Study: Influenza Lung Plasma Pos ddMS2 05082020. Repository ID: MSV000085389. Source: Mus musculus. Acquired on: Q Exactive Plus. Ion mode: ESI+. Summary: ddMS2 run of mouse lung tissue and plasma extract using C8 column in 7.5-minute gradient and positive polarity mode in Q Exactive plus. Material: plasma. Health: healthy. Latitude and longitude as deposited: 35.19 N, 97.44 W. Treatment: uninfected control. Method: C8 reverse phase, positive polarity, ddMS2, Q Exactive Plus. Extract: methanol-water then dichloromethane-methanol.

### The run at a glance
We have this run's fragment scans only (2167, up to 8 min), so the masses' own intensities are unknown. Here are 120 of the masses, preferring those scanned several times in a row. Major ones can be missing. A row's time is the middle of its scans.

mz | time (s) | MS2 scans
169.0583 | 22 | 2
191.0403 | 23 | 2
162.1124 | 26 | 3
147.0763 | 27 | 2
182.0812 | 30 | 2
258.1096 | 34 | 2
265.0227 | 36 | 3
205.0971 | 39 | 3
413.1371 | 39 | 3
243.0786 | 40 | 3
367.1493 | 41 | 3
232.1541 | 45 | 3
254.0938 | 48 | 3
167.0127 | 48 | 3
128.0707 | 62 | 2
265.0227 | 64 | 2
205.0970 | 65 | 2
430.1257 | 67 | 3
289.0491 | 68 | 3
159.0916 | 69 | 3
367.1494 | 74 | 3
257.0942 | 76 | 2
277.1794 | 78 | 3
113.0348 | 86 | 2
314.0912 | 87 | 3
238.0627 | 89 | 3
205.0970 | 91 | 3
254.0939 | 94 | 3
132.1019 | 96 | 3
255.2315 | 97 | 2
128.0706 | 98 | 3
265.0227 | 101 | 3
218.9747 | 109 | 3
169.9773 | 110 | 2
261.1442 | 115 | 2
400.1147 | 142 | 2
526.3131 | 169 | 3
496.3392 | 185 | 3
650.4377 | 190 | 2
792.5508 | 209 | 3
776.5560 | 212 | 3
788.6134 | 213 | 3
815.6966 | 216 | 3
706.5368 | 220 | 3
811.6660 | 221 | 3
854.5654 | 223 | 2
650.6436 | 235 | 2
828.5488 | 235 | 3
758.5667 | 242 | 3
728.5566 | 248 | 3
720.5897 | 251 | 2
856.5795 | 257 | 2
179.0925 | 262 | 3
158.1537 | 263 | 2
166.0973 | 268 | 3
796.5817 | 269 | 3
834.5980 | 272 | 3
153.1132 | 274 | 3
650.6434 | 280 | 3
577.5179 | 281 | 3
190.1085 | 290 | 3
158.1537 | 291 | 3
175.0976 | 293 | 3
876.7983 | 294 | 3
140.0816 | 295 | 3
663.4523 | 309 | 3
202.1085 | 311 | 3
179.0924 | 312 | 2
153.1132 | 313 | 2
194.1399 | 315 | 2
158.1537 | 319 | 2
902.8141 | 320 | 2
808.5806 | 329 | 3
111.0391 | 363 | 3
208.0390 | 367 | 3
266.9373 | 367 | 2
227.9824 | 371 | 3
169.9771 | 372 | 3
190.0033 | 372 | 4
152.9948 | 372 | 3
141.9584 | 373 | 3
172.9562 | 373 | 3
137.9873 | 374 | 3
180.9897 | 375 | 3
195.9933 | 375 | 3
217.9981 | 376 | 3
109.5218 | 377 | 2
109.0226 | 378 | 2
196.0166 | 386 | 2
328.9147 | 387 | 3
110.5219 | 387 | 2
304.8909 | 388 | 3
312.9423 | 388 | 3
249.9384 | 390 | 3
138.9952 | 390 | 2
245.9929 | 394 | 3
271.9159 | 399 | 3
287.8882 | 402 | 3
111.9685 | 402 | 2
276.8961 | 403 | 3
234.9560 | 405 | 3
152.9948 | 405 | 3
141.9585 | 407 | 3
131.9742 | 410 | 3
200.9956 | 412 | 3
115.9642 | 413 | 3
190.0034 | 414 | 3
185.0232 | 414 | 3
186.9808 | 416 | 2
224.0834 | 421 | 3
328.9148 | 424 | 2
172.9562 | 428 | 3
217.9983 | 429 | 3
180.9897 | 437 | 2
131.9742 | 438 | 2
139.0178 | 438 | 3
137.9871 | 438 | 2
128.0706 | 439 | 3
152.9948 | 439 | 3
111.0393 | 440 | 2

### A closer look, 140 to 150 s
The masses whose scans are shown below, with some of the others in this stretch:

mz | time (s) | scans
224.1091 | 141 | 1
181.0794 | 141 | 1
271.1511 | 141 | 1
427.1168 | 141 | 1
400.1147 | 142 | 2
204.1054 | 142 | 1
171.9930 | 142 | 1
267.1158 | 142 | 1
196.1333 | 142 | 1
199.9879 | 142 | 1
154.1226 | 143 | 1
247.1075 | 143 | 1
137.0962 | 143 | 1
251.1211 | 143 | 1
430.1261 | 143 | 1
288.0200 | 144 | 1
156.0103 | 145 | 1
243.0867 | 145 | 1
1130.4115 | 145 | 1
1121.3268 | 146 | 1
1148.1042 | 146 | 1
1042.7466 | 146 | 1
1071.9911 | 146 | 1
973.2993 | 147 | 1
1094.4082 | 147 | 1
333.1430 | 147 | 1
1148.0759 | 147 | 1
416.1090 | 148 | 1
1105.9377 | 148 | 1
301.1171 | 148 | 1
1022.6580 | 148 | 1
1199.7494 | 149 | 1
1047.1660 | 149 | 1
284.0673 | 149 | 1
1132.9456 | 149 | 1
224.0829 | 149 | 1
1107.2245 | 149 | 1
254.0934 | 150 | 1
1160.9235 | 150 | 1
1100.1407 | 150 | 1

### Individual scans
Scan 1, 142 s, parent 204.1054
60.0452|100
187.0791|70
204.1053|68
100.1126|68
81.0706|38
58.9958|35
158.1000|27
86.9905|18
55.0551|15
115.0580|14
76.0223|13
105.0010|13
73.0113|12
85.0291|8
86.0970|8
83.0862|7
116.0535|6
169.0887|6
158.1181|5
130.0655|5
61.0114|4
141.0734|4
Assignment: Likely formula C9H17NO2S ([M+H]+, ion C9H18NO2S+).
Chance of each structure for C9H17NO2S [M+H]+: 2-pentyl-1,3-thiazolidine-4-carboxylic acid, CCCCCC1NC(C(=O)O)CS1 37%; 2-pentan-2-yl-1,3-thiazolidine-4-carboxylic acid, CCCC(C)C1NC(C(=O)O)CS1 6%; CC(C)CCC1NC(C(=O)O)CS1 (in silico) 3%; none of these 54%
Peaks: m/z 55.0551 C4H7+; m/z 58.9958 C2H3S+; m/z 60.0452 C2H6NO+; m/z 61.0114 C2H5S+; m/z 73.0113 C3H5S+; m/z 76.0223 C2H6NS+; m/z 81.0706 C6H9+; m/z 83.0862 C6H11+; m/z 85.0291 C4H5O2+; m/z 86.0970 C5H12N+; m/z 86.9905 C3H3OS+; m/z 100.1126 C6H14N+; m/z 105.0010 C3H5O2S+; m/z 115.0580 C6H11S+; m/z 116.0535 C5H10NS+; m/z 141.0734 C8H13S+; m/z 158.1000 C8H16NS+; m/z 158.1181 C8H16NO2+; m/z 187.0791 C9H15O2S+; m/z 204.1053 C9H18NO2S+ (precursor)

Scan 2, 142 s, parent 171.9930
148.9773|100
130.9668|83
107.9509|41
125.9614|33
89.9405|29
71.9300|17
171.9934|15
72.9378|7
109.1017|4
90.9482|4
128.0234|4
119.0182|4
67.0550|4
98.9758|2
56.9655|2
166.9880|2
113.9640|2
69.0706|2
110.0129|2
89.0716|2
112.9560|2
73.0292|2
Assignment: Likely inorganic or metal-containing ion.

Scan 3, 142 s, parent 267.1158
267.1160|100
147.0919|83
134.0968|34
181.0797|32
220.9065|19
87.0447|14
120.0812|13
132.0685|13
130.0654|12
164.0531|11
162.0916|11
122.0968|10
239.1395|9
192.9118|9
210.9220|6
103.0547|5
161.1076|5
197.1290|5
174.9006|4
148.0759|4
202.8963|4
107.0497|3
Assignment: Likely formula C13H18N2O2S ([M+H]+, ion C13H19N2O2S+). Class: Benzene and substituted derivatives.
Chance of each structure for C13H18N2O2S [M+H]+: COCCC(=O)SC(N)=Nc1c(C)cccc1C 8%; COC(=O)CCSC(N)=Nc1c(C)cccc1C (in silico) 4%; none of these 88%
Peaks: m/z 87.0447 C4H7O2+; m/z 103.0547 C8H7+; m/z 107.0497 C7H7O+; m/z 120.0812 C8H10N+; m/z 122.0968 C8H12N+; m/z 130.0654 C9H8N+; m/z 132.0685 C8H8N2+•; m/z 134.0968 C9H12N+; m/z 147.0919 C9H11N2+; m/z 148.0759 C9H10NO+; m/z 161.1076 C10H13N2+; m/z 162.0916 C10H12NO+; m/z 164.0531 C9H10NS+; m/z 181.0797 C9H13N2S+; m/z 197.1290 C10H17N2O2+; m/z 267.1160 C13H19N2O2S+ (precursor)

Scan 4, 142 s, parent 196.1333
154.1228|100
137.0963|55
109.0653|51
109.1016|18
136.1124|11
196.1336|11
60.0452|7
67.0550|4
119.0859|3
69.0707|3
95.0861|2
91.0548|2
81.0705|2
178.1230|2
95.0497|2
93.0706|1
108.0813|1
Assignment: Ion formula C11H18NO2+; adduct and structure open.
Peaks: m/z 60.0452 C2H6NO+; m/z 109.0653 C7H9O+; m/z 109.1016 C8H13+; m/z 136.1124 C9H14N+; m/z 137.0963 C9H13O+; m/z 154.1228 C9H16NO+; m/z 196.1336 C11H18NO2+ (precursor)

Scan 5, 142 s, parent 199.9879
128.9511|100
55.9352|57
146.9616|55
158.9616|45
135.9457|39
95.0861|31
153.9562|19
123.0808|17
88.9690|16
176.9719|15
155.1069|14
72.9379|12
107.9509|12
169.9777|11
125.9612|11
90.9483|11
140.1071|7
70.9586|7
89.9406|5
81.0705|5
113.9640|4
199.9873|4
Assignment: Likely inorganic or metal-containing ion.

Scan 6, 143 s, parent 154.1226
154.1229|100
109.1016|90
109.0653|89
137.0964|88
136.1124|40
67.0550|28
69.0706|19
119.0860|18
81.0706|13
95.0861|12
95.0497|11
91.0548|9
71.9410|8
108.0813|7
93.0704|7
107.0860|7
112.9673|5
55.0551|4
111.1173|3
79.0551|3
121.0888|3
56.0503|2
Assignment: Ion formula C9H16NO+; adduct and structure open.
Peaks: m/z 55.0551 C4H7+; m/z 67.0550 C5H7+; m/z 69.0706 C5H9+; m/z 81.0706 C6H9+; m/z 91.0548 C7H7+; m/z 93.0704 C7H9+; m/z 95.0497 C6H7O+; m/z 95.0861 C7H11+; m/z 107.0860 C8H11+; m/z 108.0813 C7H10N+; m/z 109.0653 C7H9O+; m/z 109.1016 C8H13+; m/z 119.0860 C9H11+; m/z 136.1124 C9H14N+; m/z 137.0964 C9H13O+; m/z 154.1229 C9H16NO+ (precursor)

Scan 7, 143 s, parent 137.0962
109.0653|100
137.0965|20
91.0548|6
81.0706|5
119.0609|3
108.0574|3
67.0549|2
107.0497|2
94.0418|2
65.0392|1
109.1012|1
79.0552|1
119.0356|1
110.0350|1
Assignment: Likely formula C9H12O ([M+H]+, ion C9H13O+).
Chance of each structure for C9H12O [M+H]+: 4-Methylphenetole, CCOc1ccc(C)cc1 11%; 1-Ethoxy-2-methylbenzene, CCOc1ccccc1C 6%; 1-ethoxy-3-methylbenzene, CCOc1cccc(C)c1 4%; none of these 79%
Peaks: m/z 81.0706 C6H9+; m/z 91.0548 C7H7+; m/z 109.0653 C7H9O+; m/z 137.0965 C9H13O+ (precursor)

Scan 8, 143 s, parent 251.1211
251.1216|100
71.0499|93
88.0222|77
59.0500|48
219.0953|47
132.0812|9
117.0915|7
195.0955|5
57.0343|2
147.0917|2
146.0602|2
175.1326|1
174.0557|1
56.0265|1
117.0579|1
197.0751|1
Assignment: Precursor loses CH4O to 219.0953. Tentative formulas, best first: C13H19N2OS+, score 0.89. Top candidate: [M+H]+ of C13H18N2OS. If C13H19N2OS+: fragments: 219.0953 C12H15N2S+, 195.0955 C10H15N2S+, 132.0812 C9H10N+, 88.0222 C3H6NS+, 71.0499 C4H7O+, 59.0500 C3H7O+. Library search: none.

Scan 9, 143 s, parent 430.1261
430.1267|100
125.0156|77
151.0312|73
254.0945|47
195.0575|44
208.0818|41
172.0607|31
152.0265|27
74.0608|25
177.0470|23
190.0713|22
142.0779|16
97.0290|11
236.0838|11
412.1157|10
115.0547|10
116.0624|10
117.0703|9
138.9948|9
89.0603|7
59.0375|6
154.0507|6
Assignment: Likely formula C19H24ClNO8 ([M+H]+, ion C19H25ClNO8+).
Chance of each structure for C19H24ClNO8 [M+H]+: CN(C1OC(C(=O)O)C(O)C(O)C1O)C1(c2ccccc2Cl)CCCC(O)C1=O (in silico) 13%; none of these 87%
Peaks: m/z 74.0608 C3H8NO+; m/z 89.0603 C4H9O2+; m/z 97.0290 C5H5O2+; m/z 115.0547 C9H7+; m/z 116.0624 C9H8+•; m/z 117.0703 C9H9+; m/z 125.0156 C7H6Cl+; m/z 138.9948 C7H4ClO+; m/z 142.0779 C11H10+•; m/z 151.0312 C9H8Cl+; m/z 152.0265 C8H7ClN+; m/z 154.0507 C7H8NO3+; m/z 172.0607 C7H10NO4+; m/z 177.0470 C11H10Cl+; m/z 190.0713 C7H12NO5+; m/z 195.0575 C11H12ClO+; m/z 208.0818 C7H14NO6+; m/z 236.0838 C13H15ClNO+; m/z 254.0945 C13H17ClNO2+; m/z 412.1157 C19H23ClNO7+; m/z 430.1267 C19H25ClNO8+ (precursor)

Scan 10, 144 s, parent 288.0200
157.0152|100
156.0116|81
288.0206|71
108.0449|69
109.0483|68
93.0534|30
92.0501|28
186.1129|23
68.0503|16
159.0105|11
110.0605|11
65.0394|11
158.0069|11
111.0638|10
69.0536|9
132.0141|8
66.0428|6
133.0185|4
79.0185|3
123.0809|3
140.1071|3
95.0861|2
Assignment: Ion formula C10H11ClN3O3S+; adduct and structure open.
Peaks: m/z 65.0394 C5H5+; m/z 68.0503 C4H6N+; m/z 92.0501 C6H6N+; m/z 108.0449 C6H6NO+; m/z 110.0605 C6H8NO+; m/z 156.0116 C6H6NO2S+; m/z 159.0105 C4H5N3O2S+•; m/z 288.0206 C10H11ClN3O3S+ (precursor)

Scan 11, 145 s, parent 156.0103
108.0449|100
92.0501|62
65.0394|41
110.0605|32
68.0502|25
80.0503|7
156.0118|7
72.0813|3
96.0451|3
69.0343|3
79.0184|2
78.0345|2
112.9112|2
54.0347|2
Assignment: Ion formula C6H6NO2S+; adduct and structure open. Class: Benzene and substituted derivatives.
Peaks: m/z 65.0394 C5H5+; m/z 68.0502 C4H6N+; m/z 80.0503 C5H6N+; m/z 92.0501 C6H6N+; m/z 108.0449 C6H6NO+; m/z 156.0118 C6H6NO2S+ (precursor)

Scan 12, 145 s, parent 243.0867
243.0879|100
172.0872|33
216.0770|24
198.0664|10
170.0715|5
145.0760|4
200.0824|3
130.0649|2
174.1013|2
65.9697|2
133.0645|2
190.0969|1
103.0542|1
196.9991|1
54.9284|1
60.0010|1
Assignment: [M+H]+, C12H10N4O2, Cc1cc2nc3nc(O)nc(O)c3nc2cc1C, lumichrome [level 2].
Peaks: m/z 103.0542 C8H7+; m/z 130.0649 C9H8N+; m/z 145.0760 C9H9N2+; m/z 170.0715 C10H8N3+; m/z 172.0872 C10H10N3+; m/z 198.0664 C11H8N3O+; m/z 200.0824 C11H10N3O+; m/z 216.0770 C11H10N3O2+; m/z 243.0879 C12H11N4O2+ (precursor)

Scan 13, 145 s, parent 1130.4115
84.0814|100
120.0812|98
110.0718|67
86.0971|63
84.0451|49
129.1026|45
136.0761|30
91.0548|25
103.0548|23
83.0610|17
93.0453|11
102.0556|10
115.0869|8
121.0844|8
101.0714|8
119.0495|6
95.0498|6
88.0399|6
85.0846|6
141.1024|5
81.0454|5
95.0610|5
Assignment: Low-mass fragments fit 120.0812 C8H10N+, 115.0869 C5H11N2O+, 110.0718 C5H8N3+, 103.0548 C8H7+, 102.0556 C4H8NO2+, 101.0714 C4H9N2O+, 95.0498 C6H7O+, 93.0453 C5H5N2+, 91.0548 C7H7+, 88.0399 C3H6NO2+, 86.0971 C5H12N+, 84.0814 C5H10N+, 84.0451 C4H6NO+, 83.0610 C4H7N2+. Possible markers: 120.0812 (phenylalanine immonium), 110.0718 (histidine immonium), 91.0548 (benzyl or tropylium). No confident formula. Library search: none.

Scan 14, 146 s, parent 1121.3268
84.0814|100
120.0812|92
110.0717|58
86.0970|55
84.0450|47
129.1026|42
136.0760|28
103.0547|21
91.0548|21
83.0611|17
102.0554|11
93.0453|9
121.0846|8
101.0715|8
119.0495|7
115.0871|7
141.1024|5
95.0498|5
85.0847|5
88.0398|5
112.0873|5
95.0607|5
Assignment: Low-mass fragments fit 120.0812 C8H10N+, 115.0871 C5H11N2O+, 110.0717 C5H8N3+, 103.0547 C8H7+, 102.0554 C4H8NO2+, 101.0715 C4H9N2O+, 95.0498 C6H7O+, 93.0453 C5H5N2+, 91.0548 C7H7+, 88.0398 C3H6NO2+, 86.0970 C5H12N+, 84.0814 C5H10N+, 84.0450 C4H6NO+, 83.0611 C4H7N2+. Possible markers: 120.0812 (phenylalanine immonium), 110.0717 (histidine immonium), 91.0548 (benzyl or tropylium). No confident formula. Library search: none.

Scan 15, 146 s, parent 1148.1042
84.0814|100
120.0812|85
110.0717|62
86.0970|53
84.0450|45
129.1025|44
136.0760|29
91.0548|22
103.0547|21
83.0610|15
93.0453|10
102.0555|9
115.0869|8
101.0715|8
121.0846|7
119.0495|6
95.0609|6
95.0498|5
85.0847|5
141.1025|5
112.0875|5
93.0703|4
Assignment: Low-mass fragments fit 120.0812 C8H10N+, 115.0869 C5H11N2O+, 110.0717 C5H8N3+, 103.0547 C8H7+, 102.0555 C4H8NO2+, 101.0715 C4H9N2O+, 95.0609 C5H7N2+, 95.0498 C6H7O+, 93.0453 C5H5N2+, 91.0548 C7H7+, 86.0970 C5H12N+, 84.0814 C5H10N+, 84.0450 C4H6NO+, 83.0610 C4H7N2+. Possible markers: 120.0812 (phenylalanine immonium), 110.0717 (histidine immonium), 91.0548 (benzyl or tropylium). No confident formula. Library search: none.

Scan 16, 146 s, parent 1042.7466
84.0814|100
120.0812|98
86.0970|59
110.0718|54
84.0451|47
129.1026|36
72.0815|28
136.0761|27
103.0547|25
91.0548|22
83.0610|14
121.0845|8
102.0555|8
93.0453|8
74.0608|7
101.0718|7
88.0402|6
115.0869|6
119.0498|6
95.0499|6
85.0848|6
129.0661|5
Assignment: Low-mass fragments fit 120.0812 C8H10N+, 115.0869 C5H11N2O+, 110.0718 C5H8N3+, 103.0547 C8H7+, 102.0555 C4H8NO2+, 101.0718 C4H9N2O+, 95.0499 C6H7O+, 93.0453 C5H5N2+, 91.0548 C7H7+, 88.0402 C3H6NO2+, 86.0970 C5H12N+, 84.0814 C5H10N+, 84.0451 C4H6NO+, 83.0610 C4H7N2+, 74.0608 C3H8NO+, 72.0815 C4H10N+. Possible markers: 120.0812 (phenylalanine immonium), 110.0718 (histidine immonium), 91.0548 (benzyl or tropylium). No confident formula. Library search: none.

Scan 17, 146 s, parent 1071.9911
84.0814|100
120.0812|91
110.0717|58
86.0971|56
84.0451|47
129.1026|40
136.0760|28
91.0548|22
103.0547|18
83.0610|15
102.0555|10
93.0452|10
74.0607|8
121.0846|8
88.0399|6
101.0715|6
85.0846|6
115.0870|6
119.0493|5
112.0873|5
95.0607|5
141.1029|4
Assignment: Low-mass fragments fit 120.0812 C8H10N+, 115.0870 C5H11N2O+, 112.0873 C5H10N3+, 110.0717 C5H8N3+, 103.0547 C8H7+, 102.0555 C4H8NO2+, 101.0715 C4H9N2O+, 93.0452 C5H5N2+, 91.0548 C7H7+, 88.0399 C3H6NO2+, 86.0971 C5H12N+, 84.0814 C5H10N+, 84.0451 C4H6NO+, 83.0610 C4H7N2+, 74.0607 C3H8NO+. Possible markers: 120.0812 (phenylalanine immonium), 110.0717 (histidine immonium), 91.0548 (benzyl or tropylium). No confident formula. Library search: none.

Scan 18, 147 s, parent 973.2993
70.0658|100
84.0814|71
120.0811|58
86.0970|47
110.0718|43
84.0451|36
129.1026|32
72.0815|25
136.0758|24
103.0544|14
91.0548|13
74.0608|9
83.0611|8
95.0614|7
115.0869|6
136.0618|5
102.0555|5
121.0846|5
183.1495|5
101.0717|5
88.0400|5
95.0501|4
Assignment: Low-mass fragments fit 120.0811 C8H10N+, 115.0869 C5H11N2O+, 110.0718 C5H8N3+, 103.0544 C8H7+, 102.0555 C4H8NO2+, 95.0614 C5H7N2+, 91.0548 C7H7+, 86.0970 C5H12N+, 84.0814 C5H10N+, 84.0451 C4H6NO+, 83.0611 C4H7N2+, 74.0608 C3H8NO+, 72.0815 C4H10N+, 70.0658 C4H8N+. Possible markers: 120.0811 (phenylalanine immonium), 110.0718 (histidine immonium), 86.0970 (leucine or isoleucine immonium). No confident formula. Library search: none.

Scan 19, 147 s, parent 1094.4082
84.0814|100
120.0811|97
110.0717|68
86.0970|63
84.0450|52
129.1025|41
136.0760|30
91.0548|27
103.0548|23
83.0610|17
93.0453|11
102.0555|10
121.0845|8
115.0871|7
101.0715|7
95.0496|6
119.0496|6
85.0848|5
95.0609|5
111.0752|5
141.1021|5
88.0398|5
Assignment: Low-mass fragments fit 120.0811 C8H10N+, 115.0871 C5H11N2O+, 110.0717 C5H8N3+, 103.0548 C8H7+, 102.0555 C4H8NO2+, 101.0715 C4H9N2O+, 95.0496 C6H7O+, 93.0453 C5H5N2+, 91.0548 C7H7+, 86.0970 C5H12N+, 84.0814 C5H10N+, 84.0450 C4H6NO+, 83.0610 C4H7N2+. Possible markers: 120.0811 (phenylalanine immonium), 110.0717 (histidine immonium), 91.0548 (benzyl or tropylium). No confident formula. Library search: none.

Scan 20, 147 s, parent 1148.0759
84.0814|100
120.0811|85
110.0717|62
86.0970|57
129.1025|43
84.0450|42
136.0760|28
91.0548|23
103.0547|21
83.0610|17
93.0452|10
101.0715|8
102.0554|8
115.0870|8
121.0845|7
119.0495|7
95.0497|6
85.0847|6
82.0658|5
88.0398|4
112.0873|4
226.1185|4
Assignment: Low-mass fragments fit 120.0811 C8H10N+, 115.0870 C5H11N2O+, 110.0717 C5H8N3+, 103.0547 C8H7+, 102.0554 C4H8NO2+, 101.0715 C4H9N2O+, 95.0497 C6H7O+, 93.0452 C5H5N2+, 91.0548 C7H7+, 86.0970 C5H12N+, 84.0814 C5H10N+, 84.0450 C4H6NO+, 83.0610 C4H7N2+. Possible markers: 120.0811 (phenylalanine immonium), 110.0717 (histidine immonium), 91.0548 (benzyl or tropylium). No confident formula. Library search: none.

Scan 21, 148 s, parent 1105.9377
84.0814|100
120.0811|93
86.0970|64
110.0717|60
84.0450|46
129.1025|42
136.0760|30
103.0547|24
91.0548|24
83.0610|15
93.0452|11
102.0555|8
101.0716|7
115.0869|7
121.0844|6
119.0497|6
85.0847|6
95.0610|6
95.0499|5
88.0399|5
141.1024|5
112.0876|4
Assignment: Low-mass fragments fit 120.0811 C8H10N+, 115.0869 C5H11N2O+, 110.0717 C5H8N3+, 103.0547 C8H7+, 102.0555 C4H8NO2+, 101.0716 C4H9N2O+, 95.0610 C5H7N2+, 95.0499 C6H7O+, 93.0452 C5H5N2+, 91.0548 C7H7+, 86.0970 C5H12N+, 84.0814 C5H10N+, 84.0450 C4H6NO+, 83.0610 C4H7N2+. Possible markers: 120.0811 (phenylalanine immonium), 110.0717 (histidine immonium), 91.0548 (benzyl or tropylium). No confident formula. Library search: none.

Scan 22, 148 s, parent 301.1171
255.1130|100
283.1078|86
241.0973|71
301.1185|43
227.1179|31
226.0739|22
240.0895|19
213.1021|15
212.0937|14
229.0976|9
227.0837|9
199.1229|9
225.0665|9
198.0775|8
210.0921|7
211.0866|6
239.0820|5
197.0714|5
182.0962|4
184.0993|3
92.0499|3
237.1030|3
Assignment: Ion formula C16H17N2O4+; adduct and structure open.
Peaks: m/z 197.0714 C12H9N2O+; m/z 198.0775 C9H12NO4+; m/z 199.1229 C13H15N2+; m/z 210.0921 C14H12NO+; m/z 211.0866 C13H11N2O+; m/z 213.1021 C13H13N2O+; m/z 225.0665 C13H9N2O2+; m/z 226.0739 C13H10N2O2+•; m/z 227.1179 C14H15N2O+; m/z 229.0976 C13H13N2O2+; m/z 239.0820 C14H11N2O2+; m/z 240.0895 C14H12N2O2+•; m/z 241.0973 C14H13N2O2+; m/z 255.1130 C15H15N2O2+; m/z 283.1078 C16H15N2O3+; m/z 301.1185 C16H17N2O4+ (precursor)

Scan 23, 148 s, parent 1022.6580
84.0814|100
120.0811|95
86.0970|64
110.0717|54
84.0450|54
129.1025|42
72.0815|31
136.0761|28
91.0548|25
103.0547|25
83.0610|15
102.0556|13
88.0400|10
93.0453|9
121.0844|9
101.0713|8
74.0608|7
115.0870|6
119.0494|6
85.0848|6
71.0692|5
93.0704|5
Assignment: Low-mass fragments fit 120.0811 C8H10N+, 115.0870 C5H11N2O+, 110.0717 C5H8N3+, 103.0547 C8H7+, 102.0556 C4H8NO2+, 101.0713 C4H9N2O+, 93.0704 C7H9+, 93.0453 C5H5N2+, 91.0548 C7H7+, 88.0400 C3H6NO2+, 86.0970 C5H12N+, 84.0814 C5H10N+, 84.0450 C4H6NO+, 83.0610 C4H7N2+, 74.0608 C3H8NO+, 72.0815 C4H10N+. Possible markers: 120.0811 (phenylalanine immonium), 110.0717 (histidine immonium), 91.0548 (benzyl or tropylium). No confident formula. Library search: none.

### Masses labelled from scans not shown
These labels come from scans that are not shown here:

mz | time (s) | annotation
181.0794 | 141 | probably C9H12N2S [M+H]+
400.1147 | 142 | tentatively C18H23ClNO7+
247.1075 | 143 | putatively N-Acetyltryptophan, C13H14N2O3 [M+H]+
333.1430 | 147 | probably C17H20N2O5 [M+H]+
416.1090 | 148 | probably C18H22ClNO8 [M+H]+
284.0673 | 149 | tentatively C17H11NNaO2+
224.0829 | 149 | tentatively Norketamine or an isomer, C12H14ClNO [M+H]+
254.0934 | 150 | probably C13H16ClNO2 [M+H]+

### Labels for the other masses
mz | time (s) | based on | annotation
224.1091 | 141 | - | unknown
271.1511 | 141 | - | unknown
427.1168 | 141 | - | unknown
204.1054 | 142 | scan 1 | probably C9H17NO2S [M+H]+
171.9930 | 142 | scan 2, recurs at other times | probably an inorganic or metal-containing ion (perhaps background, or a peak's tail)
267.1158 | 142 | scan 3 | probably C13H18N2O2S [M+H]+
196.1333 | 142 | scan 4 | C11H18NO2+
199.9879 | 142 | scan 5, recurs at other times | probably an inorganic or metal-containing ion (perhaps background, or a peak's tail)
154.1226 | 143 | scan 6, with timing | probably [M+NH4]+ of the molecule that gives 137.0962 (C9H12O)
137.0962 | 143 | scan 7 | probably C9H12O [M+H]+
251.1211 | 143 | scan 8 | unknown
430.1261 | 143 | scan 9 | probably C19H24ClNO8 [M+H]+
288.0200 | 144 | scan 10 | C10H11ClN3O3S+
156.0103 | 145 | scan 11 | C6H6NO2S+
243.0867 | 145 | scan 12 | putatively lumichrome, C12H10N4O2 [M+H]+
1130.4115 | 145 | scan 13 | unknown
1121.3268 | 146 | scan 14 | unknown
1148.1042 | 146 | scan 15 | unknown
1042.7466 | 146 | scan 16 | unknown
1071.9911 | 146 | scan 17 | unknown
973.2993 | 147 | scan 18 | unknown
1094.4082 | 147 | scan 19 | unknown
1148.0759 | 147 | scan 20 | unknown
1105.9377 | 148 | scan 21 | unknown
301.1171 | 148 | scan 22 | C16H17N2O4+
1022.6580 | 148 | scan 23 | unknown
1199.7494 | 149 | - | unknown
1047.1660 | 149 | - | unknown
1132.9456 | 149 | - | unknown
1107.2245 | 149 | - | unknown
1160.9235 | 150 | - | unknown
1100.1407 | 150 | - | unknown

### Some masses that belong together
- At 143 s, 2 masses probably come from one molecule, C9H12O: 137.0962 [M+H]+ and 154.1226 [M+NH4]+.